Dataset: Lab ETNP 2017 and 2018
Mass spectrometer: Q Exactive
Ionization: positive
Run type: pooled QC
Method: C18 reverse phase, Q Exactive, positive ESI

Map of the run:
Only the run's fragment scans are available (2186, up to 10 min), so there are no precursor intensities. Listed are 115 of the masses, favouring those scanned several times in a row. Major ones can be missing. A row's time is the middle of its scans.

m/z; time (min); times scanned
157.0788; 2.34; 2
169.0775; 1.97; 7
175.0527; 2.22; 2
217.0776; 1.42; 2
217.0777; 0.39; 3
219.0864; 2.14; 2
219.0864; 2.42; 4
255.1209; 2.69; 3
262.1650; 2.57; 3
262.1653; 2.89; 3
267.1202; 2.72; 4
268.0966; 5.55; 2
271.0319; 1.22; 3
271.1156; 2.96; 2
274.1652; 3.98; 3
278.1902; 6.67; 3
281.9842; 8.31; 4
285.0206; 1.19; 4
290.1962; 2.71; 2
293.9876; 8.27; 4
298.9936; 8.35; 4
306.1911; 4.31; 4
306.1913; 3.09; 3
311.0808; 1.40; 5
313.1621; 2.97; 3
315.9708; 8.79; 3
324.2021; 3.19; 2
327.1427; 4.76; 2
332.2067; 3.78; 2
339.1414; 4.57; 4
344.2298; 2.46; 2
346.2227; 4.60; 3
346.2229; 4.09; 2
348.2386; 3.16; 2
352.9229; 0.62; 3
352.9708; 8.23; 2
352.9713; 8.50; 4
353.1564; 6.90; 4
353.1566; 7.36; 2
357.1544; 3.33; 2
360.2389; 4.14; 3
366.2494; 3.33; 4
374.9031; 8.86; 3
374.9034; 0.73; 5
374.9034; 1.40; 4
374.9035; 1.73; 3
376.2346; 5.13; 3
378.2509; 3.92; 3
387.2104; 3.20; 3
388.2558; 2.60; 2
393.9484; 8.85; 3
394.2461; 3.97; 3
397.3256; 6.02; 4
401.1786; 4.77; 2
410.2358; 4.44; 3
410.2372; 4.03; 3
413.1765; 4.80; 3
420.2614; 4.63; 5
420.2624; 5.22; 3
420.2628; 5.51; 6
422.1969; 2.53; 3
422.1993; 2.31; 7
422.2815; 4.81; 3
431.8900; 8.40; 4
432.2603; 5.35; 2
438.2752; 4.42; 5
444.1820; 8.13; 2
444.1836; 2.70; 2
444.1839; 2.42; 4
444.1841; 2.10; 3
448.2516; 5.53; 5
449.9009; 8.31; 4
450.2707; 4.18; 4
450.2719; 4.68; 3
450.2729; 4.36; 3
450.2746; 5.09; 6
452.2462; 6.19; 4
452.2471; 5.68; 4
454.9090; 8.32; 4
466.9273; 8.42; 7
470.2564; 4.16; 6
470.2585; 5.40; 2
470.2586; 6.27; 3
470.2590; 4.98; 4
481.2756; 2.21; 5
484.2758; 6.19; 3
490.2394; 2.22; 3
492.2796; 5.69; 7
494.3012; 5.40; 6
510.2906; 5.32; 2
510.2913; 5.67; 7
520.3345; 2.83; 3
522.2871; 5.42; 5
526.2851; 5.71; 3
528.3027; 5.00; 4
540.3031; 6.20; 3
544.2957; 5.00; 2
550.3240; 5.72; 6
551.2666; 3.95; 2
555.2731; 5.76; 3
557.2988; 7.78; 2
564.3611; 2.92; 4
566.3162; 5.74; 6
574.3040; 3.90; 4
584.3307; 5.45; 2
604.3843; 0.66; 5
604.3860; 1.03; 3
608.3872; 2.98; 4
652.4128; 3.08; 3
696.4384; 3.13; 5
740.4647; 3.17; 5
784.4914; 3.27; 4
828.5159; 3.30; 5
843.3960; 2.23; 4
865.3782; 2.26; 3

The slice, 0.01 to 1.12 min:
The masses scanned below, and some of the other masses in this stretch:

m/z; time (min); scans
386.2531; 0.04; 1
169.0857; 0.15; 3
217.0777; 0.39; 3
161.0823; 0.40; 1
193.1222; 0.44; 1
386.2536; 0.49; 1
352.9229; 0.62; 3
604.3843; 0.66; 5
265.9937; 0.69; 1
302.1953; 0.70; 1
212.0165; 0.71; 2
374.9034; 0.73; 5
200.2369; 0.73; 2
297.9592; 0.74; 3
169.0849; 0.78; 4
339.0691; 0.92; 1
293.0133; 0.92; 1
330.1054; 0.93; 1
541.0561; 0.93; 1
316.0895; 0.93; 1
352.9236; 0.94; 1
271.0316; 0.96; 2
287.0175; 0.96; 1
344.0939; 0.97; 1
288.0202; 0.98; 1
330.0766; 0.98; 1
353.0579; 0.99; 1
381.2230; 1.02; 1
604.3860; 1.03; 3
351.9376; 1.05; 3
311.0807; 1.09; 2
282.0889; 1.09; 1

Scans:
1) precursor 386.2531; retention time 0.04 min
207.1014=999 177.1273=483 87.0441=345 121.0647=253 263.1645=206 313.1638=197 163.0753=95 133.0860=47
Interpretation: [M+NH4]+ of C20H32O6; a weak lead is Cc1cc(CCC(=O)OCCOCCOCCO)cc(C(C)(C)C)c1O or something close to it. Confidence 0.53.
Ranked candidates for C20H32O6 [M+NH4]+: Cc1cc(CCC(=O)OCCOCCOCCO)cc(C(C)(C)C)c1O, p=0.47; something else, p=0.53
Fragment ions: 313.1638 C16H25O6+; 207.1014 C12H15O3+; 177.1273 C12H17O+; 163.0753 C10H11O2+; 133.0860 C6H13O3+; 121.0647 C8H9O+; 87.0441 C4H7O2+

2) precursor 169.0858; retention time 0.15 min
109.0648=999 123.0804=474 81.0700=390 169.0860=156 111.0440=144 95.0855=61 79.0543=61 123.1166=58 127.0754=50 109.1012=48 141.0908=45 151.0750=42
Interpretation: Ion C9H13O3+, likely [M+H]+ of C9H12O3; structure open. Confidence 0.95.
Ranked candidates for C9H12O3 [M+H]+: 3-methyl-2-(3-oxobutyl)-2H-furan-5-one, CC(=O)CCC1OC(=O)C=C1C, p=0.22; 3,5-dimethyl-5-(2-oxopropyl)furan-2-one, CC(=O)CC1(C)C=C(C)C(=O)O1, p=0.10; CC(=O)CCC1=C(C)COC1=O (in silico), p=0.05; something else, p=0.63
Fragment ions: 169.0860 C9H13O3+ precursor; 151.0750 C9H11O2+; 141.0908 C8H13O2+; 127.0754 C7H11O2+; 111.0440 C6H7O2+; 109.0648 C7H9O+; 95.0855 C7H11+; 81.0700 C6H9+; 79.0543 C6H7+

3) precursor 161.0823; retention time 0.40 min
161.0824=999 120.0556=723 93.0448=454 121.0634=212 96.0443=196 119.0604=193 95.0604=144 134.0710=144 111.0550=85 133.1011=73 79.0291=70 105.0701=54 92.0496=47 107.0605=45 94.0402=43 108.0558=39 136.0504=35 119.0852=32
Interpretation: Ion formula C8H9N4+; adduct and structure open. Confidence 1.00.
Fragment ions: 161.0824 C8H9N4+ precursor; 134.0710 C7H8N3+; 121.0634 C6H7N3+•; 120.0556 C6H6N3+; 119.0604 C7H7N2+; 108.0558 C5H6N3+; 107.0605 C6H7N2+; 95.0604 C5H7N2+; 94.0402 C4H4N3+; 93.0448 C5H5N2+; 92.0496 C6H6N+; 79.0291 C4H3N2+

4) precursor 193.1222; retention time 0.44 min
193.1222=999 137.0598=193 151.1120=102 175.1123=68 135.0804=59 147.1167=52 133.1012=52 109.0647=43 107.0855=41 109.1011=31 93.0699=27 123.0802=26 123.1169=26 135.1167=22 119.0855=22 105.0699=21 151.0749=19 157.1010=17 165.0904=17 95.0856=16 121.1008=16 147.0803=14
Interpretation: Ion formula C12H17O2+; adduct and structure open. Confidence 1.00.
Fragment ions: 193.1222 C12H17O2+ precursor; 175.1123 C12H15O+; 165.0904 C10H13O2+; 157.1010 C12H13+; 151.1120 C10H15O+; 151.0749 C9H11O2+; 147.1167 C11H15+; 147.0803 C10H11O+; 137.0598 C8H9O2+; 135.1167 C10H15+; 135.0804 C9H11O+; 133.1012 C10H13+; 123.1169 C9H15+; 119.0855 C9H11+; 109.1011 C8H13+; 109.0647 C7H9O+; 107.0855 C8H11+; 105.0699 C8H9+; 95.0856 C7H11+; 93.0699 C7H9+

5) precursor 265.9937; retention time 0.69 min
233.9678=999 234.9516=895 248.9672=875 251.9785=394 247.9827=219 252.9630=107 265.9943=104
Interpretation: Reads as inorganic or metal-containing ion. Confidence 0.65.

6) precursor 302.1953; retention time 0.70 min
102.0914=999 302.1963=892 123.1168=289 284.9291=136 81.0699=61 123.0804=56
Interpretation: [M+H]+ of C15H27NO5; a weak lead is CC1(C)CC(OC(=O)CCC(=O)O)CC(C)(C)N1CCO or something close to it. Confidence 0.52.
Ranked candidates for C15H27NO5 [M+H]+: CC1(C)CC(OC(=O)CCC(=O)O)CC(C)(C)N1CCO, p=0.37; CC1(C)CC(O)CC(C)(C)N1CCOC(=O)CCC(=O)O, p=0.05; CCON1C(C)(C)CC(OC(=O)CCC(=O)O)CC1(C)C, p=0.04; CC(O)N1C(C)(C)CC(OC(=O)CCC(=O)O)CC1(C)C, p=0.03; something else, p=0.51
Fragment ions: 302.1963 C15H28NO5+ precursor; 123.1168 C9H15+; 102.0914 C5H12NO+; 81.0699 C6H9+

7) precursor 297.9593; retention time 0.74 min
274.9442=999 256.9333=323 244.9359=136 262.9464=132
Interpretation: Reads as inorganic or metal-containing ion. Confidence 0.80.

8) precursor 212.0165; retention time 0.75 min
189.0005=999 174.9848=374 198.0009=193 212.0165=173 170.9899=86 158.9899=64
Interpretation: Reads as calcium adduct ion (CaC6H10N3OS+). Confidence 0.66.

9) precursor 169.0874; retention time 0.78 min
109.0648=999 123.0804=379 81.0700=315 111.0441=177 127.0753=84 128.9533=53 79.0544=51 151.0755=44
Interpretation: Fragments with one fitting formula: 127.0753 C7H11O2+, 111.0441 C6H7O2+, 109.0648 C7H9O+, 81.0700 C6H9+, 79.0544 C6H7+. No formula scored well. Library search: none.

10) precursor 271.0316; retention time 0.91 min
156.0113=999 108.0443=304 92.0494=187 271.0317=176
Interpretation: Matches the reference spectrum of sulfamethizole. Formula C9H10N4O2S2, ion [M+H]+, structure Cc1nnc(NS(=O)(=O)c2ccc(N)cc2)s1.
Fragment ions: 271.0317 C9H11N4O2S2+ precursor; 156.0113 C6H6NO2S+ (piece *S(=O)(=O)c1ccc(N)cc1); 108.0443 C6H6NO+; 92.0494 C6H6N+ (piece *c1ccc(N)cc1)

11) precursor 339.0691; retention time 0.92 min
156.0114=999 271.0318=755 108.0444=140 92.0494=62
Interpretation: Fragments with one fitting formula: 108.0444 C6H6NO+, 92.0494 C6H6N+. No formula scored well. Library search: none.

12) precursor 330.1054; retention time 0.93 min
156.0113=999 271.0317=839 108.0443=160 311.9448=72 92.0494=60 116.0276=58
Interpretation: Best ion formula, uncertain: C12H20N5O2S2+. Confidence 0.75. Likely class: Benzene and substituted derivatives.
Ranked candidates for C12H16N4O2S2 [M+NH4]+: glybuthiazol, CC(C)(C)c1nnc(NS(=O)(=O)c2ccc(N)cc2)s1, p=0.49; something else, p=0.51
Fragment ions: 271.0317 C9H11N4O2S2+; 156.0113 C6H6NO2S+; 116.0276 C3H6N3S+; 108.0443 C6H6NO+; 92.0494 C6H6N+

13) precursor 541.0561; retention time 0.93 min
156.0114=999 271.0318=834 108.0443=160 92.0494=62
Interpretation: Appears at about the same time as scan 10, and together they fit one molecule, C9H10N4O2S2, as [M+H]+ there and [2M+H]+ here. Without that clue: The ion at 271.0318 would be the monomer if this is a proton-bound dimer. Fragments with one fitting formula: 108.0443 C6H6NO+, 92.0494 C6H6N+. No formula scored well. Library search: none.

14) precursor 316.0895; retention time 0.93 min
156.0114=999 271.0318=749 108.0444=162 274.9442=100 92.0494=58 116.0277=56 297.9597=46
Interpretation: Mass differences fit C2H7N to 271.0318. Fragments with one fitting formula: 108.0444 C6H6NO+, 92.0494 C6H6N+. No formula scored well. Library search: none.

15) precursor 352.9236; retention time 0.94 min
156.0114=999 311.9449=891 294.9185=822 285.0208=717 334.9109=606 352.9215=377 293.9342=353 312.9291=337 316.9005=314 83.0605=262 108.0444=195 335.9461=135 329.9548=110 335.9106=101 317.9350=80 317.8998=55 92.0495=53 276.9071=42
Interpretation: Reads as inorganic or metal-containing ion. Confidence 0.80.

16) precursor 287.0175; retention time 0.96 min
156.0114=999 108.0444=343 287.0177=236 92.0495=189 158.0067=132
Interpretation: Fragments with one fitting formula: 108.0444 C6H6NO+. No formula scored well. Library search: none.

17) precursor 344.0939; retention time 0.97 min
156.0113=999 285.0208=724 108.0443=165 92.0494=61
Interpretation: Mass differences fit C3H9N to 285.0208. Fragments with one fitting formula: 108.0443 C6H6NO+, 92.0494 C6H6N+. Tentative formulas, best first: C10H22N3O6S2+, score 0.18; C18H18NO4S+, score 0.08. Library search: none.

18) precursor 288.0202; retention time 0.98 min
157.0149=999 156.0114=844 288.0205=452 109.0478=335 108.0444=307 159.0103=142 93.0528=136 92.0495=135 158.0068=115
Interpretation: [M+H]+ of C10H10ClN3O3S; a weak lead is Cc1onc(NS(=O)(=O)c2ccc(N)cc2)c1Cl or something close to it. Confidence 0.52.
Ranked candidates for C10H10ClN3O3S [M+H]+: Cc1onc(NS(=O)(=O)c2ccc(N)cc2)c1Cl, p=0.42; something else, p=0.58
Fragment ions: 288.0205 C10H11ClN3O3S+ precursor; 159.0103 C6H7O3S+; 156.0114 C6H6NO2S+; 108.0444 C6H6NO+; 92.0495 C6H6N+

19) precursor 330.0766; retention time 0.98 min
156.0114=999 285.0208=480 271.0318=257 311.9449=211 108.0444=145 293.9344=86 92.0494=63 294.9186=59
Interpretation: Fragments with one fitting formula: 108.0444 C6H6NO+, 92.0494 C6H6N+. No formula scored well. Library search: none.

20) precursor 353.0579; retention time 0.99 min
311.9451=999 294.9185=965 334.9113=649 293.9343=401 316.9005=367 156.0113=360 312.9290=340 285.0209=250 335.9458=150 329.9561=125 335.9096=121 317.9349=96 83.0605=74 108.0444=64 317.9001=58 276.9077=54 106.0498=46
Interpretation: Reads as inorganic or metal-containing ion. Confidence 0.65.

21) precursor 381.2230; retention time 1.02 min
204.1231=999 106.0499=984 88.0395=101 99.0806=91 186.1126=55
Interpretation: Tentative formulas, best first: C16H33N2O8+, score 0.61. Assuming C16H33N2O8+: assigned product ions: 204.1231 C9H18NO4+, 186.1126 C9H16NO3+, 106.0499 C3H8NO3+, 99.0806 C6H11O+, 88.0395 C3H6NO2+. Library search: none.

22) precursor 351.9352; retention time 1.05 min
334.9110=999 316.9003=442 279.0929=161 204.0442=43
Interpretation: Reads as inorganic or metal-containing ion. Confidence 0.80.

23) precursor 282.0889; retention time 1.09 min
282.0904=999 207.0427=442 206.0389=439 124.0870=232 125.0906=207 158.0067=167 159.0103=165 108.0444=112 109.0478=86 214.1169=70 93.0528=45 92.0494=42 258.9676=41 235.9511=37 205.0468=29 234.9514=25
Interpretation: Fragments with one fitting formula: 124.0870 C6H10N3+, 108.0444 C6H6NO+, 92.0494 C6H6N+. No formula scored well. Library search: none.

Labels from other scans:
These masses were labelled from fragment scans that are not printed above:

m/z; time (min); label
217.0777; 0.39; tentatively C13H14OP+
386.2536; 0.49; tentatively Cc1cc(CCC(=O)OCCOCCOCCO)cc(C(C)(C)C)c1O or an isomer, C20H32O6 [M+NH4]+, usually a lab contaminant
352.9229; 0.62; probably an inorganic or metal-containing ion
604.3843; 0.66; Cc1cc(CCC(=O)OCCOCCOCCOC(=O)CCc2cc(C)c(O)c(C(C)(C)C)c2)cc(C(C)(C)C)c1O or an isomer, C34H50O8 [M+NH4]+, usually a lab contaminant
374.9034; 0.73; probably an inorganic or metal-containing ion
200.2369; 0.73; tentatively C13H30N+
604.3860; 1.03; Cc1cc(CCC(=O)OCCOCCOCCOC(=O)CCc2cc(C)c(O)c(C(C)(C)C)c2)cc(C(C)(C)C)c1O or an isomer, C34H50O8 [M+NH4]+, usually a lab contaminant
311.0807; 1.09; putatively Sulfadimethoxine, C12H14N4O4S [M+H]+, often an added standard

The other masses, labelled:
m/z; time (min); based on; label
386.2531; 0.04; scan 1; tentatively Cc1cc(CCC(=O)OCCOCCOCCO)cc(C(C)(C)C)c1O or an isomer, C20H32O6 [M+NH4]+, usually a lab contaminant
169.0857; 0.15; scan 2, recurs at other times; probably C9H12O3 [M+H]+ (perhaps background, or a peak's tail)
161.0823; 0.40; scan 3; C8H9N4+
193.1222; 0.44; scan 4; C12H17O2+
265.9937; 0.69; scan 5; probably an inorganic or metal-containing ion
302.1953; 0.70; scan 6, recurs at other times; tentatively CC1(C)CC(OC(=O)CCC(=O)O)CC(C)(C)N1CCO or an isomer, C15H27NO5 [M+H]+, usually a lab contaminant (perhaps background, or a peak's tail)
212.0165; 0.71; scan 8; probably a calcium adduct ion
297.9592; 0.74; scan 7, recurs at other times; probably an inorganic or metal-containing ion (perhaps background, or a peak's tail)
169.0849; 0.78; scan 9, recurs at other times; not assigned (perhaps background, or a peak's tail)
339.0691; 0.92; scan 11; not assigned
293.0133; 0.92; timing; probably [M+Na]+ of the molecule that gives 271.0316 (putatively sulfamethizole), often an added standard
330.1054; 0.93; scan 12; tentatively C12H20N5O2S2+
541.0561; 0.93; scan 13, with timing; probably [2M+H]+ of the molecule that gives 271.0316 (putatively sulfamethizole), often an added standard
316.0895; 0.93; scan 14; not assigned
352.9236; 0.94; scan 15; probably an inorganic or metal-containing ion
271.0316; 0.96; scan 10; putatively sulfamethizole, C9H10N4O2S2 [M+H]+, often an added standard
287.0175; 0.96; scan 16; not assigned
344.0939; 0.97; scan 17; not assigned
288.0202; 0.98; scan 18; tentatively Cc1onc(NS(=O)(=O)c2ccc(N)cc2)c1Cl or an isomer, C10H10ClN3O3S [M+H]+, often an added standard
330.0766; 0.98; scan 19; not assigned
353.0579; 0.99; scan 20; probably an inorganic or metal-containing ion
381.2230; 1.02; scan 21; not assigned
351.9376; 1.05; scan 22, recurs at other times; probably an inorganic or metal-containing ion (perhaps background, or a peak's tail)
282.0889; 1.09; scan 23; not assigned

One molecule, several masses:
- At 0.96 min, 3 masses probably come from one molecule, putatively sulfamethizole (C9H10N4O2S2), often an added standard: 271.0316 [M+H]+, 293.0133 [M+Na]+ and 541.0561 [2M+H]+.